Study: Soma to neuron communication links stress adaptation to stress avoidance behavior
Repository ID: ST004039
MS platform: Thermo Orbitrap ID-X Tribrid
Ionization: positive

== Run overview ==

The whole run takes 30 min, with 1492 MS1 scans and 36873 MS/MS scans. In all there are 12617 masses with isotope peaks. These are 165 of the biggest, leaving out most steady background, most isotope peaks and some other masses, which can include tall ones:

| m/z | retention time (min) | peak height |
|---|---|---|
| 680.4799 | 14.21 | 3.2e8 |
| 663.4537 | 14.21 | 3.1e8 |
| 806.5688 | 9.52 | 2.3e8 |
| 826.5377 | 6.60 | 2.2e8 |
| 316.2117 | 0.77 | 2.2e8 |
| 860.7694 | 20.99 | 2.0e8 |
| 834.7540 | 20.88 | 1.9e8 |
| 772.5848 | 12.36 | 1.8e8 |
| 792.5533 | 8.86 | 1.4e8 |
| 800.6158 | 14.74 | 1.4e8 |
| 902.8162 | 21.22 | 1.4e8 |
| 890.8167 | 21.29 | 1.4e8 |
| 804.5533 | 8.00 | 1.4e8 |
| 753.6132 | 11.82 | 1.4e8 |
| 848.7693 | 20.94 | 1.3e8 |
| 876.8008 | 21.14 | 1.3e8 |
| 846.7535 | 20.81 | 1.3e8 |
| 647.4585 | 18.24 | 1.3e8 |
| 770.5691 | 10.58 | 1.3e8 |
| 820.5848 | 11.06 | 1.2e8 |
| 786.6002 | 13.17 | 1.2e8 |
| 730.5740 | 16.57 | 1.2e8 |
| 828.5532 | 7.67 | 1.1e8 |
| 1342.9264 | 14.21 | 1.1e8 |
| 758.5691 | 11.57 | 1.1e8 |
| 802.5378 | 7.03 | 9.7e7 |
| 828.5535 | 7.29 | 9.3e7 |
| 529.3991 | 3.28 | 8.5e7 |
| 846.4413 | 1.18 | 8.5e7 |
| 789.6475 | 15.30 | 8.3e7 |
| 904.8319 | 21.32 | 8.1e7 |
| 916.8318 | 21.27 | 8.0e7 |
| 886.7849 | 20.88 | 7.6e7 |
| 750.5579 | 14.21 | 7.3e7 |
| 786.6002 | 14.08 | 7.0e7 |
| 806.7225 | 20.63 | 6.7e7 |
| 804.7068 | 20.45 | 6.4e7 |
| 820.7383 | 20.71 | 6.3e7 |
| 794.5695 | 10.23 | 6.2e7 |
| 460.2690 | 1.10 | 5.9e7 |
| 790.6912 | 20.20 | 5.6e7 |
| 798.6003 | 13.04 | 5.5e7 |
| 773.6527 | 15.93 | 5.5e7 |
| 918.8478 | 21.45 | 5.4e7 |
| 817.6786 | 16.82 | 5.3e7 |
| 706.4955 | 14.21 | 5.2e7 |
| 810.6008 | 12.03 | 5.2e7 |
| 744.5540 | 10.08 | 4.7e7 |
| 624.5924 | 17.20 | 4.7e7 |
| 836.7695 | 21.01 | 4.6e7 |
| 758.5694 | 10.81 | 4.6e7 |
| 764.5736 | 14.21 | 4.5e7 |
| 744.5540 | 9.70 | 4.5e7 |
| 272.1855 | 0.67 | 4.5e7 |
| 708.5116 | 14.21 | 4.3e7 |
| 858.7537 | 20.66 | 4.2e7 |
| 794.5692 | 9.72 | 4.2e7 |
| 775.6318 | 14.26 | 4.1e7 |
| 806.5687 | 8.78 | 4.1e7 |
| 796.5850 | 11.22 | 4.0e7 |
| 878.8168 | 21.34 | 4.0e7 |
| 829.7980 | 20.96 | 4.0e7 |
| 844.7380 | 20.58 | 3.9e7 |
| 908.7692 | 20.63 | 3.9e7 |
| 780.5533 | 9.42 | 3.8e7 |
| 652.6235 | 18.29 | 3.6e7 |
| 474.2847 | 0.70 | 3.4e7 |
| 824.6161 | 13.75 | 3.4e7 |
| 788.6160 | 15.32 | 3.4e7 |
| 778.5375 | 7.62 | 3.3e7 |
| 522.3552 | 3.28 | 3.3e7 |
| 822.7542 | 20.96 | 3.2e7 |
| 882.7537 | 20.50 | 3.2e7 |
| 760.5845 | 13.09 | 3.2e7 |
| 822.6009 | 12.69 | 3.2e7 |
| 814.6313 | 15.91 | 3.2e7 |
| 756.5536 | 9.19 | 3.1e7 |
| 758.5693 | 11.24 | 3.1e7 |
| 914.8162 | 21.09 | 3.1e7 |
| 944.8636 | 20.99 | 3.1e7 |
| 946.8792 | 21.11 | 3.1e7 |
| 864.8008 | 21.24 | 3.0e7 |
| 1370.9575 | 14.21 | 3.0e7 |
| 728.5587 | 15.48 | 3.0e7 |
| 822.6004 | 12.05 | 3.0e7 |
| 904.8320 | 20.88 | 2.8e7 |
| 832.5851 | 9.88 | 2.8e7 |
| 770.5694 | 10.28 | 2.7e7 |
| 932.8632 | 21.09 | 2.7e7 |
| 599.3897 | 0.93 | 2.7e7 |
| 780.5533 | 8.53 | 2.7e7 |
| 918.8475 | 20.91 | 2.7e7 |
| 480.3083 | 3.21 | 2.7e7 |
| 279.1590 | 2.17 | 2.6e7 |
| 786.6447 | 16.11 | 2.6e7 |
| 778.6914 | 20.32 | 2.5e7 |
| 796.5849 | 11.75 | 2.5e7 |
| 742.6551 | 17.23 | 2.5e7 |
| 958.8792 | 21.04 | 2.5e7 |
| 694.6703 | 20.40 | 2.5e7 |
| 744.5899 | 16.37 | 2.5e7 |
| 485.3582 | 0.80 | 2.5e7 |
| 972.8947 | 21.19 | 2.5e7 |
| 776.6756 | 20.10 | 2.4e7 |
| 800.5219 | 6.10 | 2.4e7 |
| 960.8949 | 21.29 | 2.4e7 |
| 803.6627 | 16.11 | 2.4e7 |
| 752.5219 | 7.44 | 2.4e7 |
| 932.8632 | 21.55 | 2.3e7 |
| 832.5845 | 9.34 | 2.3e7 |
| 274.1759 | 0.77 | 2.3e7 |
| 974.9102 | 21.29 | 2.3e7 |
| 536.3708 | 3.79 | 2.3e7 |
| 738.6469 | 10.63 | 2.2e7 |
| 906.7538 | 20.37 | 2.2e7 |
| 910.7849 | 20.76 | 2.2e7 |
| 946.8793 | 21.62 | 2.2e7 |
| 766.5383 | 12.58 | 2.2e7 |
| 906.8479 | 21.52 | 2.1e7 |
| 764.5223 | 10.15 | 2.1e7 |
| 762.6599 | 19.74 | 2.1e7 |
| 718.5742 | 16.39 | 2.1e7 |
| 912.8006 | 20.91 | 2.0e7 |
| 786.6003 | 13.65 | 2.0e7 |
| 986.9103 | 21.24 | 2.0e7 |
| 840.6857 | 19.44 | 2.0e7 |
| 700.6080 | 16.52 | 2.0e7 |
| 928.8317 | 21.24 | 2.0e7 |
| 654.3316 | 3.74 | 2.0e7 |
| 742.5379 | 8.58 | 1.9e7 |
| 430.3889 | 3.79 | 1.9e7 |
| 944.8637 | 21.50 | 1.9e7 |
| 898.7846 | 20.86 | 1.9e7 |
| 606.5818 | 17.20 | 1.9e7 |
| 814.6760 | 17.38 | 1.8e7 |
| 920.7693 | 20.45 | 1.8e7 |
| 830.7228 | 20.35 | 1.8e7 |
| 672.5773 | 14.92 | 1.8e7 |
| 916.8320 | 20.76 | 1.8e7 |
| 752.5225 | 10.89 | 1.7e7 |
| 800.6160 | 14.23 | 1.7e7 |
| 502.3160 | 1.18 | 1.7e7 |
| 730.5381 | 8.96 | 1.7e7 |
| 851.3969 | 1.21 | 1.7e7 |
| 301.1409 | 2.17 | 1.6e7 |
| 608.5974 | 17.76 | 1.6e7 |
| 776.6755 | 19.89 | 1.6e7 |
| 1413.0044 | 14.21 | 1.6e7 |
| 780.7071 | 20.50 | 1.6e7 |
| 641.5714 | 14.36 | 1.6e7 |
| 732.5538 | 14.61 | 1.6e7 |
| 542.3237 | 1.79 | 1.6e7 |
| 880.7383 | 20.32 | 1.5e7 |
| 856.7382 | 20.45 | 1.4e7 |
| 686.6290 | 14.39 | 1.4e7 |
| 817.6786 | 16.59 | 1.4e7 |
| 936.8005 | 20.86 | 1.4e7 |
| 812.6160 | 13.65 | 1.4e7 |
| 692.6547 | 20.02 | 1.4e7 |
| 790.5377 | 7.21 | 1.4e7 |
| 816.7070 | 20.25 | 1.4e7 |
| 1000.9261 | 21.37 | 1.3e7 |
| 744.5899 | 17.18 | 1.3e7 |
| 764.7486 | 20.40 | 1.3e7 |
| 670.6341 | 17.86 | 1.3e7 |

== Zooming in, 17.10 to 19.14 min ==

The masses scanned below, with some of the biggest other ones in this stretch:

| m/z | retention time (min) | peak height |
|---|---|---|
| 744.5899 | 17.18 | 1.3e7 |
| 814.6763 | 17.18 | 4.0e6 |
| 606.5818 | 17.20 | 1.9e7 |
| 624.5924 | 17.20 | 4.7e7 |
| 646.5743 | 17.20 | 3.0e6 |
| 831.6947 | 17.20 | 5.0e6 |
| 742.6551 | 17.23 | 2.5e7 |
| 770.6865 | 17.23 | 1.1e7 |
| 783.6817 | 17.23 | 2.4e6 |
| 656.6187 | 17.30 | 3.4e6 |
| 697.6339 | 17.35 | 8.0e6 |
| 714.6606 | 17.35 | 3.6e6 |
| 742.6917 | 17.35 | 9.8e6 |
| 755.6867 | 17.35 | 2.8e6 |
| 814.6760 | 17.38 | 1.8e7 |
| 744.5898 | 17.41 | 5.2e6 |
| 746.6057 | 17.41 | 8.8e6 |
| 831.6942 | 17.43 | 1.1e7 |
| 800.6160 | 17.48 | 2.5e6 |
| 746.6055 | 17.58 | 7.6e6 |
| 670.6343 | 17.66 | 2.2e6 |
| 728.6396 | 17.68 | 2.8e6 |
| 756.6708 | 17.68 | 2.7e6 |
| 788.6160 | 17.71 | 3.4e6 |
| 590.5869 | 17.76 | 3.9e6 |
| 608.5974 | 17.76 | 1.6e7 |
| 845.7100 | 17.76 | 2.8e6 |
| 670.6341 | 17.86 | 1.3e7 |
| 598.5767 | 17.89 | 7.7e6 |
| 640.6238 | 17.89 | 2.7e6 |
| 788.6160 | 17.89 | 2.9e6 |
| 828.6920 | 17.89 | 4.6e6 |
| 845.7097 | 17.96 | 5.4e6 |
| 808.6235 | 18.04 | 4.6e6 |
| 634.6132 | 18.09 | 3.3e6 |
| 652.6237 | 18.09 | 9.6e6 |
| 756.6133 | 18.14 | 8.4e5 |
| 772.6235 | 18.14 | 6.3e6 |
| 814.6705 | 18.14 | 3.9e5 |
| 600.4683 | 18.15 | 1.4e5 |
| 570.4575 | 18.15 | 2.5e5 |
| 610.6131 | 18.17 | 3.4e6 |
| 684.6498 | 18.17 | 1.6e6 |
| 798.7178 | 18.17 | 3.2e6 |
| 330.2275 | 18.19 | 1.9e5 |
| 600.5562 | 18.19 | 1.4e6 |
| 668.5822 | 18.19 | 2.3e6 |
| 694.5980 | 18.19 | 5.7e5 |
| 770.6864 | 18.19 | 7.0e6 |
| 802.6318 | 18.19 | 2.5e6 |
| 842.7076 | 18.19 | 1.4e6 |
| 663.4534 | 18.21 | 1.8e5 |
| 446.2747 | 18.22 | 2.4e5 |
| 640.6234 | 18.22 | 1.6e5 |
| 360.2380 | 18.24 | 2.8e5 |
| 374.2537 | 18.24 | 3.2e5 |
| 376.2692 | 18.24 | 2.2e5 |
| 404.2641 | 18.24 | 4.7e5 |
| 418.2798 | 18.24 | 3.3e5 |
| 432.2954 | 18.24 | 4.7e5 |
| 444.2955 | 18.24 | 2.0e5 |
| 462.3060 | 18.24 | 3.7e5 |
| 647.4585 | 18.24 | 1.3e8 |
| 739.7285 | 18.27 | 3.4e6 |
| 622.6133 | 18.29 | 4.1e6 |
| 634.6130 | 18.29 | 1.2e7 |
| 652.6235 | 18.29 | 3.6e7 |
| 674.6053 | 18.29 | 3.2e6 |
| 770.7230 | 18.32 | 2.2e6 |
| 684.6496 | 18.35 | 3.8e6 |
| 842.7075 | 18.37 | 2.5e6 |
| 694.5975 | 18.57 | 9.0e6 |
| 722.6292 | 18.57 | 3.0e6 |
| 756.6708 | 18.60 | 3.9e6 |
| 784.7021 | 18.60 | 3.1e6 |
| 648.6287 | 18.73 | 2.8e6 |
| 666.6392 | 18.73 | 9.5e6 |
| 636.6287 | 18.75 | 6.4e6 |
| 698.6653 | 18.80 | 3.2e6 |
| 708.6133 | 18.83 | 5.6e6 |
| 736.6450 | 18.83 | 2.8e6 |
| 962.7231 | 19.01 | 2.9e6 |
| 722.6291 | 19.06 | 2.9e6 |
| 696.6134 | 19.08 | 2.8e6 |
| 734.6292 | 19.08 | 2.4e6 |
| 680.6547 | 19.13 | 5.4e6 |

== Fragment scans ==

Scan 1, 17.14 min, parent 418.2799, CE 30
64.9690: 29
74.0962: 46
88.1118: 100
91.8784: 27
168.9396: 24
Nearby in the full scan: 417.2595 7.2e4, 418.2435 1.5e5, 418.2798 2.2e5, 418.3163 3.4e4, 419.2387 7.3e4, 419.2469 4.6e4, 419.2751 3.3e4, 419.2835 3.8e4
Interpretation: Candidate ion formulas, none certain: C21H40NO7+, score 0.42; C22H44NO2S2+, score 0.18. Small ions: 88.1118 C5H14N+, 74.0962 C4H12N+.

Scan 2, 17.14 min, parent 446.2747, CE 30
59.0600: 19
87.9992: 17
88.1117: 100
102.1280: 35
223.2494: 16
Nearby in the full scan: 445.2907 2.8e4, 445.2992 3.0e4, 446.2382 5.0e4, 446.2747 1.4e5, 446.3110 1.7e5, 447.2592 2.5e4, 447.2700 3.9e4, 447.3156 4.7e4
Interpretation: Small ions: 88.1117 C5H14N+, 59.0600 C2H7N2+. The spectrum may be mixed.

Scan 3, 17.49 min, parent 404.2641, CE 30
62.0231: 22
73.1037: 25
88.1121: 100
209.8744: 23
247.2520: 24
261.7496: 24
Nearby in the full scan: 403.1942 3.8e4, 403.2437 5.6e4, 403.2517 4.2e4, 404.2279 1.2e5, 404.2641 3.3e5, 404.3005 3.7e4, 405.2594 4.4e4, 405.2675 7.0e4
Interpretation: Candidate ion formulas, none certain: C20H38NO7+, score 0.13. Small ions: 88.1121 C5H14N+.

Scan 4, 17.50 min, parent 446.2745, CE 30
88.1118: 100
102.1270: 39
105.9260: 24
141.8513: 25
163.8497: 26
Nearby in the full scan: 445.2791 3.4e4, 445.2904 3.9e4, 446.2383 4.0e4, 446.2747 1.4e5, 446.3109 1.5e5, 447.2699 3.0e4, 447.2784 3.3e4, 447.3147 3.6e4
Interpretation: Tentative composition C22H40NO8+. (p = 0.51) The spectrum may be mixed.

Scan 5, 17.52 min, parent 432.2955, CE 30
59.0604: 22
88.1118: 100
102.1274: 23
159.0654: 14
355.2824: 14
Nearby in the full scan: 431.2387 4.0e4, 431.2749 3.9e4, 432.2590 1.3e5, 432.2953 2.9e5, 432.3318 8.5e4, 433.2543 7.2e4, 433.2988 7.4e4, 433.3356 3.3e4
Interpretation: Tentative composition C22H42NO7+. This scan alone may not settle the call. (p = 0.71)

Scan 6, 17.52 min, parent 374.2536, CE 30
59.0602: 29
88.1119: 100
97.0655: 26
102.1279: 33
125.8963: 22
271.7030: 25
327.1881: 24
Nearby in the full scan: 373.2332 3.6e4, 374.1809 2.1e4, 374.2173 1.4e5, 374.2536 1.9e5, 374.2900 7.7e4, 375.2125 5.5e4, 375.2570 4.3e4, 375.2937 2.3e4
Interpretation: Tentative composition C19H36NO6+. This scan alone may not settle the call. (p = 0.88) The spectrum may be mixed.

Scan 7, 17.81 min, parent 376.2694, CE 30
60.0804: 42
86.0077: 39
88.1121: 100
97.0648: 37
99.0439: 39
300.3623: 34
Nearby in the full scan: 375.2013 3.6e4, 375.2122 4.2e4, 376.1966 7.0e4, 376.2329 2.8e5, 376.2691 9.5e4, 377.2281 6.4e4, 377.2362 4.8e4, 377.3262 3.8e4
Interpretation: Tentative composition C19H38NO6+. This scan alone may not settle the call. (p = 0.71) The spectrum may be mixed.

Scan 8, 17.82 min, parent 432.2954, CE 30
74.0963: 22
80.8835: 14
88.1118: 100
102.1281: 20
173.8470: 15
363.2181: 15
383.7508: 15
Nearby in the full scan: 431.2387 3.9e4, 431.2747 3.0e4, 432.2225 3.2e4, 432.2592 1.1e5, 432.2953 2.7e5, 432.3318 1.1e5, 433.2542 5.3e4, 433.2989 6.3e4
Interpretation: Assigned product ions: 102.1281 C6H16N+, 88.1118 C5H14N+, 74.0963 C4H12N+. Tentative composition C22H42NO7+. (p = 0.68) The spectrum may be mixed.

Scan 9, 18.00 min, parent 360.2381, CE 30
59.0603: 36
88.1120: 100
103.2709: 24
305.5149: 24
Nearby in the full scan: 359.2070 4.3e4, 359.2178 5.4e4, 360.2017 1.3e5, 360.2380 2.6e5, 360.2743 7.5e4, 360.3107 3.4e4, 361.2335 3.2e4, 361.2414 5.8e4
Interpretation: Tentative composition C18H34NO6+. This scan alone may not settle the call. (p = 0.88) The spectrum may be mixed.

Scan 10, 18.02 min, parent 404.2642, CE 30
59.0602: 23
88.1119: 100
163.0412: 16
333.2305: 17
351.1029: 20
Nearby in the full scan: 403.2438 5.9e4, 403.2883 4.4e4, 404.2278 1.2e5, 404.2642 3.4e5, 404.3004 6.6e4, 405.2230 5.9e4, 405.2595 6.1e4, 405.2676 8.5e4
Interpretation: Tentative composition C20H38NO7+. This scan alone may not settle the call. (p = 0.83)

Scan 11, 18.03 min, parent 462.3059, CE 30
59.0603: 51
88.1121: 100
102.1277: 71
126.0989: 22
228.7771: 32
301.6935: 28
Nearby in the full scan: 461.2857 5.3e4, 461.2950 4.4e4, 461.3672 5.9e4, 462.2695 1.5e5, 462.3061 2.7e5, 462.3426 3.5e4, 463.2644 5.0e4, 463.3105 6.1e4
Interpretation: Small ions: 102.1277 C6H16N+, 88.1121 C5H14N+, 59.0603 C2H7N2+.

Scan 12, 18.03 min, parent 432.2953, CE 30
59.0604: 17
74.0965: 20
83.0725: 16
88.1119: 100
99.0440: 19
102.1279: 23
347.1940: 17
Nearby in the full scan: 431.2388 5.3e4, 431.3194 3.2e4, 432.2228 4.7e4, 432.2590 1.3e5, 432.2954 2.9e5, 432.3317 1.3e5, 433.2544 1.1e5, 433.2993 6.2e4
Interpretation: Tentative composition C22H42NO7+. (p = 0.50) The spectrum may be mixed.

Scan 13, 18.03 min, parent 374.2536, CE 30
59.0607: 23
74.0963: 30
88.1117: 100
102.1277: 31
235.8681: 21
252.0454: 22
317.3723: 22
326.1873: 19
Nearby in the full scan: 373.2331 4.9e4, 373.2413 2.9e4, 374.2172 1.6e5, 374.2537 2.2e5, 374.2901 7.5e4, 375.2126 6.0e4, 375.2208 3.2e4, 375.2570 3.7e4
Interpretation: Tentative composition C19H36NO6+. This scan alone may not settle the call. (p = 0.88) The spectrum may be mixed.

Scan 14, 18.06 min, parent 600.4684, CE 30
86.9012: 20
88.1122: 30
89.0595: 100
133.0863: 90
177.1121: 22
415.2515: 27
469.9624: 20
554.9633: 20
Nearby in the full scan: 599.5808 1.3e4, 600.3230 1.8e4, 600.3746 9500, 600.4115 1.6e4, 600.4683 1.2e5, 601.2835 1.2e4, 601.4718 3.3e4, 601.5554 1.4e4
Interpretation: The ion is C30H66NO10+. (p = 1.00) Class: Organooxygen compounds.

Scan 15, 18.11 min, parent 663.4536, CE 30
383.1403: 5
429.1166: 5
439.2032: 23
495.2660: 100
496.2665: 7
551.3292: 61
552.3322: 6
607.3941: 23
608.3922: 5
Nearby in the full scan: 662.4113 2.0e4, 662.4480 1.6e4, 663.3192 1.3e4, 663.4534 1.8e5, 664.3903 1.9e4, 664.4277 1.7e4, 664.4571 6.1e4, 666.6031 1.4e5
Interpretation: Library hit: Tris(2,4-di-tert-butylphenyl)phosphate; C42H63O4P; [M+H]+; CC(C)(C)c1ccc(OP(=O)(Oc2ccc(C(C)(C)C)cc2C(C)(C)C)Oc2ccc(C(C)(C)C)cc2C(C)(C)C)c(C(C)(C)C)c1. Class: Organic phosphoric acids and derivatives.

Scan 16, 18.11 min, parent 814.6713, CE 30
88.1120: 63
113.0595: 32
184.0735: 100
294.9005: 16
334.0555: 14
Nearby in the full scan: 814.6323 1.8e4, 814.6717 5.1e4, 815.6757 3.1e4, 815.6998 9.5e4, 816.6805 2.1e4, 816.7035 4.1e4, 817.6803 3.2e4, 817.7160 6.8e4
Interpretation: Level 4: C47H93NO7P+.

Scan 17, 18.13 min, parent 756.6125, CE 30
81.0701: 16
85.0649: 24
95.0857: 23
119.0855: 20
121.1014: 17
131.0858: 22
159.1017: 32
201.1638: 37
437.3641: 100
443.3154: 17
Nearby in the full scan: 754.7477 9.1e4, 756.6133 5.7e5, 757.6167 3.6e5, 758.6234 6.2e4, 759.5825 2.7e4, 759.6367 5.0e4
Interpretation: Assigned ions: 201.1638 C15H21+, 159.1017 C8H15O3+, 95.0857 C7H11+, 85.0649 C5H9O+. The ion is C47H82NO6+. (p = 0.98) Class: Glycerolipids.

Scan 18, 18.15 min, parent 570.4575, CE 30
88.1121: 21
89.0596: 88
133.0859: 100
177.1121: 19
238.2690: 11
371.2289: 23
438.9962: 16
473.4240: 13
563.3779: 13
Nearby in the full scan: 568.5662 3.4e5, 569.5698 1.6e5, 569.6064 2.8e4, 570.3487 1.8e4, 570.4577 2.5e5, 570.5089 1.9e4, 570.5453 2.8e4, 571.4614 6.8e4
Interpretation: Fragments: 133.0859 C6H13O3+, 89.0596 C4H9O2+. The ion is C29H64NO9+. (p = 0.97) Class: Organooxygen compounds.

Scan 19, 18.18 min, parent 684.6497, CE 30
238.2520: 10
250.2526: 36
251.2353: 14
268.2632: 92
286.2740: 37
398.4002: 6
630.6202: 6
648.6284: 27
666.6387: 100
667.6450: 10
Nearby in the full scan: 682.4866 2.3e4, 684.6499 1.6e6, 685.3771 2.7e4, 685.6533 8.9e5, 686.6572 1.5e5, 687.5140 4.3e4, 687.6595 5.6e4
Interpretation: Likely formula C42H85NO5 ([M+H]+, ion C42H86NO5+). (p = 0.99) Class: Sphingolipids.

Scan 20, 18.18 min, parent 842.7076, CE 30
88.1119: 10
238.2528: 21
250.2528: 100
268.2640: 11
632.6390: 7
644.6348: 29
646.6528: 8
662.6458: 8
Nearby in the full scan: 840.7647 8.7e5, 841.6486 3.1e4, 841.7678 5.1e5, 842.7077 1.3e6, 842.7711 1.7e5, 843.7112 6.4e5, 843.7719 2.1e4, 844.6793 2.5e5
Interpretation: Peaks explained: 268.2640 C17H34NO+, 250.2528 C17H32N+, 238.2528 C16H32N+, 88.1119 C5H14N+. Lipid HexCer 43:1;O3 (C49H95NO9, [M+H]+); chains and positions are not fixed. (p = 0.97)

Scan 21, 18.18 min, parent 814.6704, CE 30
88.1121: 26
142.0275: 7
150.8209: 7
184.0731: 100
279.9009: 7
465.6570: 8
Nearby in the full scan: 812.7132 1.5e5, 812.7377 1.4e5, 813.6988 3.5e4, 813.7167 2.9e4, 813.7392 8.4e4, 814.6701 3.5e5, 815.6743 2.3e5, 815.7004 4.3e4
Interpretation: Precursor ion composition C47H93NO7P+; no structure assigned.

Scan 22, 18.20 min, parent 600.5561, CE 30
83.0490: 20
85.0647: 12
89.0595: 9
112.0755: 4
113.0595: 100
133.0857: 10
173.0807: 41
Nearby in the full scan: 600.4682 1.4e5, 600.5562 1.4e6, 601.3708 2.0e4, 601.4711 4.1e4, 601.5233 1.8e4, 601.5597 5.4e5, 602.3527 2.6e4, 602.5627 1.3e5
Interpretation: Tentative composition C36H74NO5+. (p = 0.80)

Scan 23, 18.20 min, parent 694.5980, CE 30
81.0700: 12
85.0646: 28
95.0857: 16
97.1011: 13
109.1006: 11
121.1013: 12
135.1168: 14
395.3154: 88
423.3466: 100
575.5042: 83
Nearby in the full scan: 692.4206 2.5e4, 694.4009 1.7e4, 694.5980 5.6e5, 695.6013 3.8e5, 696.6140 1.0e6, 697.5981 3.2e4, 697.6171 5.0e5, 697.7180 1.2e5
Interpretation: Fragment formulas: 423.3466 C26H47O4+, 395.3154 C24H43O4+, 135.1168 C10H15+, 97.1011 C7H13+, 95.0857 C7H11+, 85.0646 C5H9O+. The ion is C42H80NO6+. (p = 0.98) Class: Glycerolipids.

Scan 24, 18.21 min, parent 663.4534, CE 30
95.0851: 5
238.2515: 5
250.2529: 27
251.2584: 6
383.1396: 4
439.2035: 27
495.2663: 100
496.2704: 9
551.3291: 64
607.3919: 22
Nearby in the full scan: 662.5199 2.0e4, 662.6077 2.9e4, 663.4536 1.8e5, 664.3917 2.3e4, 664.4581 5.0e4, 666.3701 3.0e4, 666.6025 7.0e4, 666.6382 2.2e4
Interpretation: Assigned product ions: 551.3291 C34H48O4P+, 495.2663 C30H40O4P+, 439.2035 C26H32O4P+. Level 2: Tris(2,4-di-tert-butylphenyl)phosphate | C42H63O4P | [M+H]+ | CC(C)(C)c1ccc(OP(=O)(Oc2ccc(C(C)(C)C)cc2C(C)(C)C)Oc2ccc(C(C)(C)C)cc2C(C)(C)C)c(C(C)(C)C)c1. Class: Organic phosphoric acids and derivatives.

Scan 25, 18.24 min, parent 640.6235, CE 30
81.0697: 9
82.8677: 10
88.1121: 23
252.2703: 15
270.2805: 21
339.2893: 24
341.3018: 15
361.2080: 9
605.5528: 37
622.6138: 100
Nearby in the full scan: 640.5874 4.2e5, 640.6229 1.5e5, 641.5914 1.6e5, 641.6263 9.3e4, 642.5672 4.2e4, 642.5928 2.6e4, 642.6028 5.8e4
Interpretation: Likely formula C40H81NO4 ([M+H]+, ion C40H82NO4+). (p = 0.91) Class: Sphingolipids.

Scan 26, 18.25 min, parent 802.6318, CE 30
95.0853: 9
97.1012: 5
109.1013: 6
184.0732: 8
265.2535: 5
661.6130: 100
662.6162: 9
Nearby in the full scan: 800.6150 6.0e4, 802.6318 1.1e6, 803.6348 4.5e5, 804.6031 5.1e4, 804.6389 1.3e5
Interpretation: The ion is C45H89NO8P+. (p = 1.00) Class: Glycerophospholipids.

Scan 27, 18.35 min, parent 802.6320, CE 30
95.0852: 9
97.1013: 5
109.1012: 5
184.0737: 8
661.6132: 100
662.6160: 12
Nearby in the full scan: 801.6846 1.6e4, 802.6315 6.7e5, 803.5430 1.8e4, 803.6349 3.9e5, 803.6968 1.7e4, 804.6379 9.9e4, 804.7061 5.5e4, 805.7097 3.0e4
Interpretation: The ion is C45H89NO8P+. (p = 1.00) Class: Glycerophospholipids.

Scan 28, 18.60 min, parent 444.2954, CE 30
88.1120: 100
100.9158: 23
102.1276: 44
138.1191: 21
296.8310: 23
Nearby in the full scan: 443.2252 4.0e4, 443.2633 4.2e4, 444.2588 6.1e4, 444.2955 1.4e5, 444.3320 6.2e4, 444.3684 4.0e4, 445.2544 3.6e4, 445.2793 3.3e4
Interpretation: Candidate ion formulas, none certain: C23H42NO7+, score 0.31. Small ions: 102.1276 C6H16N+, 88.1120 C5H14N+. The spectrum may be mixed.

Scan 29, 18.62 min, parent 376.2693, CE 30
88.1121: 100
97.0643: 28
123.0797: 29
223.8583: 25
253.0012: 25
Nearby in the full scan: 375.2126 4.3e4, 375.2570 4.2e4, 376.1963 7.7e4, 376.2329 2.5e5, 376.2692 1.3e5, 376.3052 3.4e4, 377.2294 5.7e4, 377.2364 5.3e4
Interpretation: Fragment formulas: 123.0797 C8H11O+, 97.0643 C6H9O+, 88.1121 C5H14N+. The ion is C19H38NO6+. (p = 0.95)

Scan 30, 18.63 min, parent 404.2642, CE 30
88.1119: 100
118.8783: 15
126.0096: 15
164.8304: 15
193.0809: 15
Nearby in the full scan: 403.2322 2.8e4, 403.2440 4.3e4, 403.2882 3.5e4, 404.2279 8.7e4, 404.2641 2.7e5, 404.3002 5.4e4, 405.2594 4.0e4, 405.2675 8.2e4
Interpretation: Tentative composition C20H38NO7+. This scan alone may not settle the call. (p = 0.74)

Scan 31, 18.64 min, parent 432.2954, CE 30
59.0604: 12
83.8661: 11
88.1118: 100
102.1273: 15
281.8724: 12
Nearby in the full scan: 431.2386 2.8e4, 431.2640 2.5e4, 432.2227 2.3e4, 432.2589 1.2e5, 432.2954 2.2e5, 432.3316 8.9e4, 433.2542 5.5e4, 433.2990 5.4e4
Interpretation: Tentative composition C22H42NO7+. (p = 0.58) The spectrum may be mixed.

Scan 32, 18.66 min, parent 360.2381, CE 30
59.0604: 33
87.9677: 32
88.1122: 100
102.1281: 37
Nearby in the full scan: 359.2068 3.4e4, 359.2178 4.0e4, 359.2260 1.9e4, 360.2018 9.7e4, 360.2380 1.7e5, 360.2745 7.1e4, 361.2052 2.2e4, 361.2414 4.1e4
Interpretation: Tentative composition C18H34NO6+. This scan alone may not settle the call. (p = 0.87) The spectrum may be mixed.

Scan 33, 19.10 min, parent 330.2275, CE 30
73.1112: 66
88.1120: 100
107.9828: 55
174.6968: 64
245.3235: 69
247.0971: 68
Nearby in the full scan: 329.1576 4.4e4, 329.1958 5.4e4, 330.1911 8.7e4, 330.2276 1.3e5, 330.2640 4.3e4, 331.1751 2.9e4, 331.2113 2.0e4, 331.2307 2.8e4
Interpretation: Tentative composition C17H32NO5+. Much of the strong signal is not assigned to this ion. The spectrum may be mixed.

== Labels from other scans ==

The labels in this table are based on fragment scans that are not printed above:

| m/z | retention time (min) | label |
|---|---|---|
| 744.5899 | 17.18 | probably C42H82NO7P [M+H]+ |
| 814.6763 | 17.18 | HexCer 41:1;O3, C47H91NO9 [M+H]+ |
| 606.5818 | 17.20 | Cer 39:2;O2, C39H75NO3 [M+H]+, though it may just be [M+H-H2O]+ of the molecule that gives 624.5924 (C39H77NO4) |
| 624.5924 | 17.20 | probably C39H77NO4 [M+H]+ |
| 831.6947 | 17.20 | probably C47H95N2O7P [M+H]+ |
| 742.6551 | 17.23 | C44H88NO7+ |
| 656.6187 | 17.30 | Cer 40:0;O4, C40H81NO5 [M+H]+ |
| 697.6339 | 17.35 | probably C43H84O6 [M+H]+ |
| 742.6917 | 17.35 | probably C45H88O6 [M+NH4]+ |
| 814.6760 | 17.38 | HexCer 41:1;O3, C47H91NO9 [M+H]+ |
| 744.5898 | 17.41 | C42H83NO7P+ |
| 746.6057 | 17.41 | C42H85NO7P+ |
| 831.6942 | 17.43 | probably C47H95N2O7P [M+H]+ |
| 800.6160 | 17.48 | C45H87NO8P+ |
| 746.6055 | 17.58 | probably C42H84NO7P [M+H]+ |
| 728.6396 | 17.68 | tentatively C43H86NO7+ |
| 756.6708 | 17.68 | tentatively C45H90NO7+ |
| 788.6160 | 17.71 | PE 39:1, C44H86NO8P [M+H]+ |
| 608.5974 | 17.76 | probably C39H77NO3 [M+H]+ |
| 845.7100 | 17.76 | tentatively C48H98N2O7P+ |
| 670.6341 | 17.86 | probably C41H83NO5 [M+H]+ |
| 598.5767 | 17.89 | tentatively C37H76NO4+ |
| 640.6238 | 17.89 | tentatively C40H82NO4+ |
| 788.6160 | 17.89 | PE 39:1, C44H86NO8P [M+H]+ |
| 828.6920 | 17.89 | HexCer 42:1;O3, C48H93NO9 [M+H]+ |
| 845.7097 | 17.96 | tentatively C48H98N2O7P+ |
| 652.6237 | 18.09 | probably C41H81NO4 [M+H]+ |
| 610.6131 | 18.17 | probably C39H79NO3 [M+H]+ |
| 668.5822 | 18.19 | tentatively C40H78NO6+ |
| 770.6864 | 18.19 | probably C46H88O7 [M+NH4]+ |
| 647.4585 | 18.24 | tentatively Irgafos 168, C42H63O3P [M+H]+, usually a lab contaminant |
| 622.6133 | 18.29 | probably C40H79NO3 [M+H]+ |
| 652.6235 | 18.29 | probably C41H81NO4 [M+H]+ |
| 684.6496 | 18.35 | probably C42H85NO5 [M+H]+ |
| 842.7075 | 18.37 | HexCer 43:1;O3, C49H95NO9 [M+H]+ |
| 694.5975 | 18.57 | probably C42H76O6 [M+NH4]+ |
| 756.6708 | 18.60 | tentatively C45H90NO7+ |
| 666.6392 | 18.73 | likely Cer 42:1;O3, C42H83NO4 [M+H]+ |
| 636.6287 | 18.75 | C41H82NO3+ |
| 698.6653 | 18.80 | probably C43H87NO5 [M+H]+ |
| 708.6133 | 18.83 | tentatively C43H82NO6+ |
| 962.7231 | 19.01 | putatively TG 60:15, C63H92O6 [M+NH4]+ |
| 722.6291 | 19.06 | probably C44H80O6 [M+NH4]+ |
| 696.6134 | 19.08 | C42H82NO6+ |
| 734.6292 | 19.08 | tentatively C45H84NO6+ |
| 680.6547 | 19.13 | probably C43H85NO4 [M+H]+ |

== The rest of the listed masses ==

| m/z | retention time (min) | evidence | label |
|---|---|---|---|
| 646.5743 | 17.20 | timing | probably [M+Na]+ of the molecule that gives 624.5924 (C39H77NO4) |
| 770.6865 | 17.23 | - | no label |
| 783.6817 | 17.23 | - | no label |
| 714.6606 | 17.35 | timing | probably [M+NH4]+ of the molecule that gives 697.6339 (C43H84O6) |
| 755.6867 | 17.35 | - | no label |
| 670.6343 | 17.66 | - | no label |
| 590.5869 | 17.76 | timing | probably [M+H-H2O]+ of the molecule that gives 608.5974 (C39H77NO3) |
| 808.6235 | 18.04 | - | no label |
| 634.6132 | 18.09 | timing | probably [M+H-H2O]+ of the molecule that gives 652.6237 (C41H81NO4) |
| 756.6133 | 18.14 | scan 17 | C47H82NO6+ |
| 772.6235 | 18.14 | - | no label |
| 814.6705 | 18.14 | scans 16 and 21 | C47H93NO7P+ |
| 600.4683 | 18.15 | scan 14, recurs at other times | C30H66NO10+ (perhaps background, or a peak's tail) |
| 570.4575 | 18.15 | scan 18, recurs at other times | C29H64NO9+ (perhaps background, or a peak's tail) |
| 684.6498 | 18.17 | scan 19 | probably C42H85NO5 [M+H]+ |
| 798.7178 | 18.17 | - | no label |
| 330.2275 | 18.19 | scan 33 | tentatively C17H32NO5+ (the spectrum may be mixed) |
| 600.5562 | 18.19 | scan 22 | tentatively C36H74NO5+ |
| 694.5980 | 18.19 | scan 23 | C42H80NO6+ |
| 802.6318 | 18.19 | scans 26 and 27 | C45H89NO8P+ |
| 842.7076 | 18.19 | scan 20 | HexCer 43:1;O3, C49H95NO9 [M+H]+ |
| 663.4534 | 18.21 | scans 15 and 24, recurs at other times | putatively Tris(2,4-di-tert-butylphenyl)phosphate, C42H63O4P [M+H]+, usually a lab contaminant (perhaps background, or a peak's tail) |
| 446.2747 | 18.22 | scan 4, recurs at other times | tentatively C22H40NO8+ (the spectrum may be mixed) (perhaps background, or a peak's tail) |
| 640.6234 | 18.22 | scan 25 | probably C40H81NO4 [M+H]+ |
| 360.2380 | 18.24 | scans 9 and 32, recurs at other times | tentatively C18H34NO6+ (the spectrum may be mixed) (perhaps background, or a peak's tail) |
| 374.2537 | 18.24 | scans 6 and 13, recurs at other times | tentatively C19H36NO6+ (the spectrum may be mixed) (perhaps background, or a peak's tail) |
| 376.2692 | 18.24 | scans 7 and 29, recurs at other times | tentatively C19H38NO6+ (the spectrum may be mixed) (perhaps background, or a peak's tail) |
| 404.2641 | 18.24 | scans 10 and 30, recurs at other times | tentatively C20H38NO7+ (perhaps background, or a peak's tail) |
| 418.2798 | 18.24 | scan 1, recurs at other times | no label (perhaps background, or a peak's tail) |
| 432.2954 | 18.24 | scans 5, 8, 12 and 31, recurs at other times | tentatively C22H42NO7+ (perhaps background, or a peak's tail) |
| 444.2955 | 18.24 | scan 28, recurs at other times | no label (perhaps background, or a peak's tail) |
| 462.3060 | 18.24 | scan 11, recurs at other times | no label (perhaps background, or a peak's tail) |
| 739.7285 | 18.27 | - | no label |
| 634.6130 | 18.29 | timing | probably [M+H-H2O]+ of the molecule that gives 652.6235 (C41H81NO4) |
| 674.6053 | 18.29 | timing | probably [M+Na]+ of the molecule that gives 652.6235 (C41H81NO4) |
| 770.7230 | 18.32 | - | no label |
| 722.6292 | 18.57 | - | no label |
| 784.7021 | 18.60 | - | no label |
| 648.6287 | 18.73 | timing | probably [M+H-H2O]+ of the molecule that gives 666.6392 (likely Cer 42:1;O3) |
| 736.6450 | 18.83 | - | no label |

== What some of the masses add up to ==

- At 17.20 min, 2 masses probably come from one molecule, C39H77NO4: 624.5924 [M+H]+ and 646.5743 [M+Na]+.
- At 17.35 min, 2 masses probably come from one molecule, C43H84O6: 697.6339 [M+H]+ and 714.6606 [M+NH4]+.
- At 17.76 min, 2 masses probably come from one molecule, C39H77NO3: 608.5974 [M+H]+ and 590.5869 [M+H-H2O]+.
- At 18.09 min, 2 masses probably come from one molecule, C41H81NO4: 652.6237 [M+H]+ and 634.6132 [M+H-H2O]+.
- At 18.29 min, 3 masses probably come from one molecule, C41H81NO4: 652.6235 [M+H]+, 674.6053 [M+Na]+ and 634.6130 [M+H-H2O]+.
- At 18.73 min, 2 masses probably come from one molecule, likely Cer 42:1;O3 (C42H83NO4): 666.6392 [M+H]+ and 648.6287 [M+H-H2O]+.